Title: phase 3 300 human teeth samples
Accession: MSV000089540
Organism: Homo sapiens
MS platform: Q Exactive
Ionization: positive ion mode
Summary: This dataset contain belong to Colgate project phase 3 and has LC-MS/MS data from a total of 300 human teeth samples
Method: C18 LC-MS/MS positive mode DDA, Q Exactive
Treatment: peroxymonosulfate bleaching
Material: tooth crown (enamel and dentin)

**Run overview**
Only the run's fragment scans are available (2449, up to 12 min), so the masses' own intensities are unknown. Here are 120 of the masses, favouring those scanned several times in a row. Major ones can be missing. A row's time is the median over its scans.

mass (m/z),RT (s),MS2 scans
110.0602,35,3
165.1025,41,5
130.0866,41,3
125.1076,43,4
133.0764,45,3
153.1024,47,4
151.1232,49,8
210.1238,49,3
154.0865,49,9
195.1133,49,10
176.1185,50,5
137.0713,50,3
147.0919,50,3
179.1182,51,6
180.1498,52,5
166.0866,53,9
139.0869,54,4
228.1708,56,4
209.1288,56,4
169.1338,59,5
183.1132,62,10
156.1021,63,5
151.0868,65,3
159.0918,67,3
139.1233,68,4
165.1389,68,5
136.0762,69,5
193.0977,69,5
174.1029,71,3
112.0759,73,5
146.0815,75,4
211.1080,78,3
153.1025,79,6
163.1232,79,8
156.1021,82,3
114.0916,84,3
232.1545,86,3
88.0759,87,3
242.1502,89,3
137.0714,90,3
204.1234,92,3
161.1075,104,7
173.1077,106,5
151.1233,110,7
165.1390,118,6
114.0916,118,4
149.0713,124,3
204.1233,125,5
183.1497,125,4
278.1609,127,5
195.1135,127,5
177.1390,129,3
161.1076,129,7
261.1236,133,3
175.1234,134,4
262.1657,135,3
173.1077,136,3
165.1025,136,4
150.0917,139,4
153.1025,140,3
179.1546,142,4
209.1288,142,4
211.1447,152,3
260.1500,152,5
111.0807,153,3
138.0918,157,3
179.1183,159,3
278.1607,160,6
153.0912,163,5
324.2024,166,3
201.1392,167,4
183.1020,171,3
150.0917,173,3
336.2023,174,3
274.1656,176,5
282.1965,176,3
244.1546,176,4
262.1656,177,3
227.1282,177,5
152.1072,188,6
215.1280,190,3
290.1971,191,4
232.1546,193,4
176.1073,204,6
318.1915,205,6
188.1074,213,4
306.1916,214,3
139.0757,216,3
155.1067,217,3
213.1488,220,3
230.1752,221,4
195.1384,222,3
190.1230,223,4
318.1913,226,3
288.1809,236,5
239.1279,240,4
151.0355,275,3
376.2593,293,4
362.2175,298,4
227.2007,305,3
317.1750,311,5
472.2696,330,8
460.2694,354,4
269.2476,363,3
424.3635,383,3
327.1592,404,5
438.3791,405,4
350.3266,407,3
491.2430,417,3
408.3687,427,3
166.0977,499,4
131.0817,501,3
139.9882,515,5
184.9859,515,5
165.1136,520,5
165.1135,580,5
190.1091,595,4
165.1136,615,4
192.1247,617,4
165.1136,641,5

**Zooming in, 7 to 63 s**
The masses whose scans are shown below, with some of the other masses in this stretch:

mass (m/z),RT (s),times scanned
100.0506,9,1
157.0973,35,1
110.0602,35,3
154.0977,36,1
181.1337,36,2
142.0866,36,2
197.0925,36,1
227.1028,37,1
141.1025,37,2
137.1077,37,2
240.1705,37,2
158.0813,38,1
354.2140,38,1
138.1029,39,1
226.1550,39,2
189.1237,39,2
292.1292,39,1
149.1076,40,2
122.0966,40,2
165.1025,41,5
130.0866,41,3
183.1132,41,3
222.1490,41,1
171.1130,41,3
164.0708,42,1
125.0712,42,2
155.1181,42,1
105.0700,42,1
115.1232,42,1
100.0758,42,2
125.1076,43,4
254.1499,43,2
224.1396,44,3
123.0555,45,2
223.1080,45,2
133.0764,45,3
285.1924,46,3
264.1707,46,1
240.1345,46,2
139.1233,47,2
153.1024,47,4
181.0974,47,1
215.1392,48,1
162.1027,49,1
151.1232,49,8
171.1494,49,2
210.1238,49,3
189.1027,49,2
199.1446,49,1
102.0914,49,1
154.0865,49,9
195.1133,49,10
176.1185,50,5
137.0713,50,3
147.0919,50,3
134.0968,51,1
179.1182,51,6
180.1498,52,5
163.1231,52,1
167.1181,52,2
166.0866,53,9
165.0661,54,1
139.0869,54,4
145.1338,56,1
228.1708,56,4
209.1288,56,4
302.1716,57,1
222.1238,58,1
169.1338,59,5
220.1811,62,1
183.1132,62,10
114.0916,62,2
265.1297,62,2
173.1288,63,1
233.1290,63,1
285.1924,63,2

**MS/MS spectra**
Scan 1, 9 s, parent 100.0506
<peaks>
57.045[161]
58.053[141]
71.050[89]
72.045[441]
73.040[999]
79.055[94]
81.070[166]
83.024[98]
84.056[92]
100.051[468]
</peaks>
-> Fragments: 83.024 C3H3N2O+, 73.040 C2H5N2O+, 57.045 C2H5N2+. C3H6N3O+; most likely C3H5N3O as [M+H]+. No structure assigned.

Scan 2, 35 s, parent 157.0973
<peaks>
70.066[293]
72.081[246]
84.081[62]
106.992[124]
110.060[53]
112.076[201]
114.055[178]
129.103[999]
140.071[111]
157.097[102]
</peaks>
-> Assigned ions: 140.071 C7H10NO2+, 129.103 C6H13N2O+, 114.055 C5H8NO2+, 112.076 C6H10NO+, 72.081 C4H10N+, 70.066 C4H8N+. Composition C7H13N2O2+; not identified further.

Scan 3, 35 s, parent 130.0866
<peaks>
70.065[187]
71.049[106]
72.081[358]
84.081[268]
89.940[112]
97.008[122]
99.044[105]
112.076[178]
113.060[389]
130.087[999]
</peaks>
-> Peaks explained: 113.060 C6H9O2+, 84.081 C5H10N+, 72.081 C4H10N+. C6H12NO2+; most likely C6H11NO2 as [M+H]+. No structure assigned.

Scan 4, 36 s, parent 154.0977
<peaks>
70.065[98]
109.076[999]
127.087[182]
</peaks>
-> Composition C7H12N3O+; not identified further. Likely class: Carboxylic acids and derivatives.

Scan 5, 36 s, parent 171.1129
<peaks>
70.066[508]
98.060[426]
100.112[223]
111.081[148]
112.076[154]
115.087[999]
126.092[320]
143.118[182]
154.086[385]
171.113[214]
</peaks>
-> Fragment formulas: 115.087 C5H11N2O+, 70.066 C4H8N+. Composition C8H15N2O2+; not identified further.

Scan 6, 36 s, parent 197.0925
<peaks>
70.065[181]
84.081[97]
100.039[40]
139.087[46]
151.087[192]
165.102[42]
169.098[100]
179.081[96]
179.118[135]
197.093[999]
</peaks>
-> Assigned product ions: 169.098 C8H13N2O2+, 151.087 C8H11N2O+, 84.081 C5H10N+, 70.065 C4H8N+. Composition C9H13N2O3+; not identified further.

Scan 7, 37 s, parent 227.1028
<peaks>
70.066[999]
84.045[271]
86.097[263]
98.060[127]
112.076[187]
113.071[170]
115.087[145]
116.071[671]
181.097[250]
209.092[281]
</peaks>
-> Assigned product ions: 209.092 C10H13N2O3+, 116.071 C5H10NO2+, 70.066 C4H8N+. C10H15N2O4+; most likely C10H14N2O4 as [M+H]+. No structure assigned. Likely class: Carboxylic acids and derivatives.

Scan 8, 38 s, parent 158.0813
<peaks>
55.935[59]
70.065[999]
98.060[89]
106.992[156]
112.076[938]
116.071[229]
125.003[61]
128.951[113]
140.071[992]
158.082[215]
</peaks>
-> Fragment formulas: 140.071 C7H10NO2+, 116.071 C5H10NO2+, 112.076 C6H10NO+, 70.065 C4H8N+. C7H12NO3+; most likely C7H11NO3 as [M+H]+. No structure assigned.
Structure candidates for C7H11NO3 [M+H]+, most likely first:
0.45 N-acetylproline, CC(=O)N1CCCC1C(=O)O
0.55 something else

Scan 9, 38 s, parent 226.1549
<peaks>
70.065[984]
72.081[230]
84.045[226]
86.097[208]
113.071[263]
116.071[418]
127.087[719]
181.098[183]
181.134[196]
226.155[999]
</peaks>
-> Peaks explained: 127.087 C6H11N2O+, 116.071 C5H10NO2+, 113.071 C5H9N2O+, 84.045 C4H6NO+, 72.081 C4H10N+, 70.065 C4H8N+. Composition C11H20N3O2+; not identified further.

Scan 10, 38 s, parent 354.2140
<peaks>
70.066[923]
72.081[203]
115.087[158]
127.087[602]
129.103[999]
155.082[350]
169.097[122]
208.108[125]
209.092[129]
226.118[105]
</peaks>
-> Assigned product ions: 129.103 C6H13N2O+, 127.087 C6H11N2O+, 70.066 C4H8N+. C16H28N5O4+; most likely C16H27N5O4 as [M+H]+. No structure assigned.
Structure candidates for C16H27N5O4 [M+H]+, most likely first:
0.09 CC(NC(=O)C1CCCN1C(=O)CN)C(=O)NCC(=O)N1CCCC1 (in silico)
0.03 CNC(=O)C1CCCN1C(=O)C(C)NC(=O)C1CCCN1C(=O)CN (in silico)
0.88 something else

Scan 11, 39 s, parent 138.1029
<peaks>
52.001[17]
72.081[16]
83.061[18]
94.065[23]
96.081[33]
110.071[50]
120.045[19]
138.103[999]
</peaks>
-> Assigned ions: 110.071 C5H8N3+, 96.081 C6H10N+, 94.065 C6H8N+. C7H12N3+; most likely C7H11N3 as [M+H]+. No structure assigned.
Structure candidates for C7H11N3 [M+H]+, most likely first:
0.09 2-methyl-4,5,6,7-tetrahydropyrazolo[3,4-b]pyridine, Cn1cc2c(n1)NCCC2
0.08 4,5,6,7-tetrahydro-1H-benzimidazol-2-amine, Nc1nc2c([nH]1)CCCC2
0.03 1-methyl-6,7-dihydro-5H-pyrrolo[1,2-c]imidazol-3-amine, Cc1nc(N)n2c1CCC2
0.80 something else

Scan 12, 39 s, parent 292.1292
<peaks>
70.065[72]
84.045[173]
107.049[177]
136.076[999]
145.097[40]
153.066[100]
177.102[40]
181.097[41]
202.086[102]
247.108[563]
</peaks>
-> Peaks explained: 247.108 C13H15N2O3+, 136.076 C8H10NO+. Best ion formula, uncertain: C14H18N3O4+. Likely class: Carboxylic acids and derivatives.

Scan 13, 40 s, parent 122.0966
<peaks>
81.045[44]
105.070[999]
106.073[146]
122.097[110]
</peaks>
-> Composition C8H12N+; not identified further. Likely class: Benzene and substituted derivatives.

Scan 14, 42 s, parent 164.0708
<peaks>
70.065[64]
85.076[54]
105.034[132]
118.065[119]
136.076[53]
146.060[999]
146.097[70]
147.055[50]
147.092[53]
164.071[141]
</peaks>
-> Assigned product ions: 146.060 C9H8NO+, 136.076 C8H10NO+, 118.065 C8H8N+, 105.034 C7H5O+. C9H10NO2+; most likely C9H9NO2 as [M+H]+. No structure assigned.
Structure candidates for C9H9NO2 [M+H]+, most likely first:
0.09 3-hydroxy-3-methyloxindole, CC1(O)C(=O)Nc2ccccc21
0.04 1H-azonine-2-carboxylic acid, O=C(O)c1ccccccc[nH]1
0.87 something else

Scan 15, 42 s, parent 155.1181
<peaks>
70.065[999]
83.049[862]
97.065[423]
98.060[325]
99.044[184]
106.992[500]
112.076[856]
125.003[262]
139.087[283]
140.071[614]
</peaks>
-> Fragment formulas: 112.076 C6H10NO+, 83.049 C5H7O+, 70.065 C4H8N+. Composition C8H15N2O+; not identified further.

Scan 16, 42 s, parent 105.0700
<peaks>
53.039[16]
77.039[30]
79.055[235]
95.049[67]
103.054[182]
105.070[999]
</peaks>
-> Composition C8H9+; not identified further.

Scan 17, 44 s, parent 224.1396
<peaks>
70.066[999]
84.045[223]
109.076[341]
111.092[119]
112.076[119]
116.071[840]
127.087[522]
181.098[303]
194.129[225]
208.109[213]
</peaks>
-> Peaks explained: 116.071 C5H10NO2+, 70.066 C4H8N+. Composition C11H18N3O2+; not identified further.

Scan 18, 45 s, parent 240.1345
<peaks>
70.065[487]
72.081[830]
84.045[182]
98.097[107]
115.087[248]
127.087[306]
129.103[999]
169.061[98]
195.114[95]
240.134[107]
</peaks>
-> Fragment formulas: 129.103 C6H13N2O+, 72.081 C4H10N+, 70.065 C4H8N+. Composition C11H18N3O3+; not identified further.

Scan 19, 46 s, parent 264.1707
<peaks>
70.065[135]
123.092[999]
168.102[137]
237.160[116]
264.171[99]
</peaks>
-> Losses from the precursor: HCN to 237.160. Tentative formulas, best first: C14H22N3O2+, score 0.83. Under C14H22N3O2+: fragments: 237.160 C13H21N2O2+, 168.102 C9H14NO2+, 123.092 C7H11N2+, 70.065 C4H8N+.

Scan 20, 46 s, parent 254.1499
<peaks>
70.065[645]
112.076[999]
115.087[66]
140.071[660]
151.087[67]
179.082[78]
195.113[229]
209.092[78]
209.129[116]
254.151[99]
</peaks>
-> Assigned product ions: 209.129 C11H17N2O2+, 195.113 C10H15N2O2+, 179.082 C9H11N2O2+, 140.071 C7H10NO2+, 112.076 C6H10NO+, 70.065 C4H8N+. C12H20N3O3+; most likely C12H19N3O3 as [M+H]+. No structure assigned. Likely class: Carboxylic acids and derivatives.
Structure candidates for C12H19N3O3 [M+H]+, most likely first:
0.49 CC(=O)N1CCCC1C(=O)N1CCCC1C(N)=O
0.03 CC=C(NC(=O)C1CCCN1C(C)=O)C(=O)NC
0.48 something else

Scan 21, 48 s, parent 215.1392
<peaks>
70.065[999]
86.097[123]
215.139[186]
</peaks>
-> Peaks explained: 86.097 C5H12N+, 70.065 C4H8N+. C10H18N2O3, [M+H]+: H-Pro-Val-OH or an isomer (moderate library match). CC(C)C(NC(=O)C1CCCN1)C(=O)O. (Organic acids and derivatives / Carboxylic acids and derivatives)

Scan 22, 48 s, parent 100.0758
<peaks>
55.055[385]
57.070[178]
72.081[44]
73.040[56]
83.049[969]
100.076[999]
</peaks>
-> Fragments: 83.049 C5H7O+, 72.081 C4H10N+, 57.070 C4H9+, 55.055 C4H7+. Composition C5H10NO+; not identified further.

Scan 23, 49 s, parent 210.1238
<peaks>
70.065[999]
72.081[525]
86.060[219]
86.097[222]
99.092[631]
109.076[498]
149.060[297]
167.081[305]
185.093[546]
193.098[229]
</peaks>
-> Losses from the precursor: NH3 to 193.098. Assigned ions: 109.076 C6H9N2+, 99.092 C5H11N2+, 72.081 C4H10N+, 70.065 C4H8N+. Best ion formula, uncertain: C10H16N3O2+.

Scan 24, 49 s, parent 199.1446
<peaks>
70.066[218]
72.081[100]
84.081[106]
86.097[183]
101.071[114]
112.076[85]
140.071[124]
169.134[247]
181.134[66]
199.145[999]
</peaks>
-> Fragments: 169.134 C9H17N2O+, 140.071 C7H10NO2+, 86.097 C5H12N+, 70.066 C4H8N+. Best ion formula, uncertain: C10H19N2O2+.

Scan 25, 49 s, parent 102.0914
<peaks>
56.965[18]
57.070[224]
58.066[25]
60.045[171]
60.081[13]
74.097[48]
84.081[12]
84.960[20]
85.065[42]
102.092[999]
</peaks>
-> Assigned ions: 85.065 C5H9O+, 74.097 C4H12N+, 60.081 C3H10N+, 60.045 C2H6NO+, 58.066 C3H8N+, 57.070 C4H9+. Composition C5H12NO+; not identified further.

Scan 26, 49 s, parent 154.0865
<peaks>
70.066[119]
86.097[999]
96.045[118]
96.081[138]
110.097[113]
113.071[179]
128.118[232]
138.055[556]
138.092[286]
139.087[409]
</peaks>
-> Assigned product ions: 138.055 C7H8NO2+, 96.081 C6H10N+, 96.045 C5H6NO+, 70.066 C4H8N+. Composition C8H12NO2+; not identified further.

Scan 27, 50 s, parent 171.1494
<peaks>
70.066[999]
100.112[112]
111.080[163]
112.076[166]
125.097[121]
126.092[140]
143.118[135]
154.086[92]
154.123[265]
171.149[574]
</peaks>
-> Assigned ions: 154.123 C9H16NO+, 70.066 C4H8N+. C9H19N2O+; most likely C9H18N2O as [M+H]+. No structure assigned. Likely class: Carboxylic acids and derivatives.

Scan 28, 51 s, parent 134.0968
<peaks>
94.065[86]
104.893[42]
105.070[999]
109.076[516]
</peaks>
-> Fragments: 105.070 C8H9+, 94.065 C6H8N+. Composition C9H12N+; not identified further.

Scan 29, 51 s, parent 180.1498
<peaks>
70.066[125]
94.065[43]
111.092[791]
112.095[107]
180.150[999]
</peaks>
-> Peaks explained: 111.092 C6H11N2+, 94.065 C6H8N+, 70.066 C4H8N+. Composition C10H18N3+; not identified further.

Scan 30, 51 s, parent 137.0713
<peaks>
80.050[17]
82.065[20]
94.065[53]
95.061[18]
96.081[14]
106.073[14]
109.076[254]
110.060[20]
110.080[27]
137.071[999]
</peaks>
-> Assigned ions: 110.060 C6H8NO+, 109.076 C6H9N2+, 94.065 C6H8N+, 82.065 C5H8N+. Composition C7H9N2O+; not identified further.

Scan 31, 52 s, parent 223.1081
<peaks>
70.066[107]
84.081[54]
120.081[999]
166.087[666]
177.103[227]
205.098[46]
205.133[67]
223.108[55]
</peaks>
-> Losses: H2O (water) to 205.098, CH2O2 (formic acid (or H2O + CO)) to 177.103. Diagnostic: 120.081 phenylalanine immonium. Formula C11H14N2O3, ion [M+H]+. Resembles Glycyl-L-phenylalanine (NCC(=O)NC(Cc1ccccc1)C(=O)O) but not peak for peak; possibly an isomer. Compound class: Carboxylic acids and derivatives.

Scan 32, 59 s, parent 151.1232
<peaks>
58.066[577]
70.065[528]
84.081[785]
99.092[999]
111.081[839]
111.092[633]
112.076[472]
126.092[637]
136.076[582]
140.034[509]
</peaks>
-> Peaks explained: 111.092 C6H11N2+, 99.092 C5H11N2+, 84.081 C5H10N+, 58.066 C3H8N+. Composition C9H15N2+; not identified further.

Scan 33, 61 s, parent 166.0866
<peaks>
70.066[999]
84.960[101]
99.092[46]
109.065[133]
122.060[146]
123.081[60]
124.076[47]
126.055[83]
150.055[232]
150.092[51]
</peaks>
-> Fragment formulas: 150.055 C8H8NO2+, 70.066 C4H8N+. Composition C9H12NO2+; not identified further.

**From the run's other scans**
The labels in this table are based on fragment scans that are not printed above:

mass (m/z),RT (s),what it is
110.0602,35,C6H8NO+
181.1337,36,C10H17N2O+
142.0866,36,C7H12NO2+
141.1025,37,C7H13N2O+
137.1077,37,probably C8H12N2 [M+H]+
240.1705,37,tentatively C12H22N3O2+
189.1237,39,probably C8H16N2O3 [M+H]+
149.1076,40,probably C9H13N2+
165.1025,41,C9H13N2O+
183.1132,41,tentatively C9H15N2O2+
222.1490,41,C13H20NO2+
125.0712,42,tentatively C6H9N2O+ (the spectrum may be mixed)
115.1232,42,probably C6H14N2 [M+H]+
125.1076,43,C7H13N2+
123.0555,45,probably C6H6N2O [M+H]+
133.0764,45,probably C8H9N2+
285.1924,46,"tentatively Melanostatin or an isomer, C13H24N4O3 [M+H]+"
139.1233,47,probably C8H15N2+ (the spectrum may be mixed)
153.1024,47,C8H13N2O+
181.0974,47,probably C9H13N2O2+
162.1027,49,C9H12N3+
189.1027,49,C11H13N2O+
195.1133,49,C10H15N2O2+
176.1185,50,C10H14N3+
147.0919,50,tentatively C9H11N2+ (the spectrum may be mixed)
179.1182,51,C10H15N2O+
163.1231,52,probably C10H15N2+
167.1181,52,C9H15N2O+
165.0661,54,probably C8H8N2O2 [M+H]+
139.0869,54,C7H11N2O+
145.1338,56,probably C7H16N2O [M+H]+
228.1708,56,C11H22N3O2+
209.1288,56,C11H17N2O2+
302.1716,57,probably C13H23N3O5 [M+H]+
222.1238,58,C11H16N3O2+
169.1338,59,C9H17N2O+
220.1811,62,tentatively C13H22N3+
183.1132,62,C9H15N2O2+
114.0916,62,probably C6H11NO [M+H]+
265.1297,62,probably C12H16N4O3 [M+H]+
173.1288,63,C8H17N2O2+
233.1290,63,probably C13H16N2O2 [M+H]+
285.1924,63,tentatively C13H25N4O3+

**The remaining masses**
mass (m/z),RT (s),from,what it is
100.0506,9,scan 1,probably C3H5N3O [M+H]+
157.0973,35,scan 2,C7H13N2O2+
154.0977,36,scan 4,C7H12N3O+
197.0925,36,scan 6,C9H13N2O3+
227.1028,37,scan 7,probably C10H14N2O4 [M+H]+
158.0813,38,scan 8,probably C7H11NO3 [M+H]+
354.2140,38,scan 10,probably C16H27N5O4 [M+H]+
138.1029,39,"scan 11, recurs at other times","probably C7H11N3 [M+H]+ (perhaps background, or a peak's tail)"
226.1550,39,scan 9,C11H20N3O2+
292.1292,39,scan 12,tentatively C14H18N3O4+
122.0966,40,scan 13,C8H12N+
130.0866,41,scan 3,probably C6H11NO2 [M+H]+
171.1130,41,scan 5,C8H15N2O2+
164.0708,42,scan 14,probably C9H9NO2 [M+H]+
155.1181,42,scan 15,C8H15N2O+
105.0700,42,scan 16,C8H9+
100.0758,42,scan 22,C5H10NO+
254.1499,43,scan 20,probably C12H19N3O3 [M+H]+
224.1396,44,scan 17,C11H18N3O2+
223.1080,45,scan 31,"tentatively Glycyl-L-phenylalanine or an isomer, C11H14N2O3 [M+H]+"
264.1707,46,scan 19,unknown
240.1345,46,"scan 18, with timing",probably [M+NH4]+ of the molecule that gives 223.1080 (tentatively Glycyl-L-phenylalanine or an isomer)
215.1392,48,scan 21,"tentatively H-Pro-Val-OH or an isomer, C10H18N2O3 [M+H]+"
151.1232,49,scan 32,C9H15N2+
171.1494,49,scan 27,probably C9H18N2O [M+H]+
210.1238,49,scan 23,tentatively C10H16N3O2+
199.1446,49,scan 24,tentatively C10H19N2O2+
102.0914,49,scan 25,C5H12NO+
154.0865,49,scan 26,C8H12NO2+
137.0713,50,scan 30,C7H9N2O+
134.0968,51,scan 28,C9H12N+
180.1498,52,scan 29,C10H18N3+
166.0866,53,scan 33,C9H12NO2+

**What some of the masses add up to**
- At 45 s, 2 masses probably come from one molecule, tentatively Glycyl-L-phenylalanine or an isomer (C11H14N2O3): 223.1080 [M+H]+ and 240.1345 [M+NH4]+.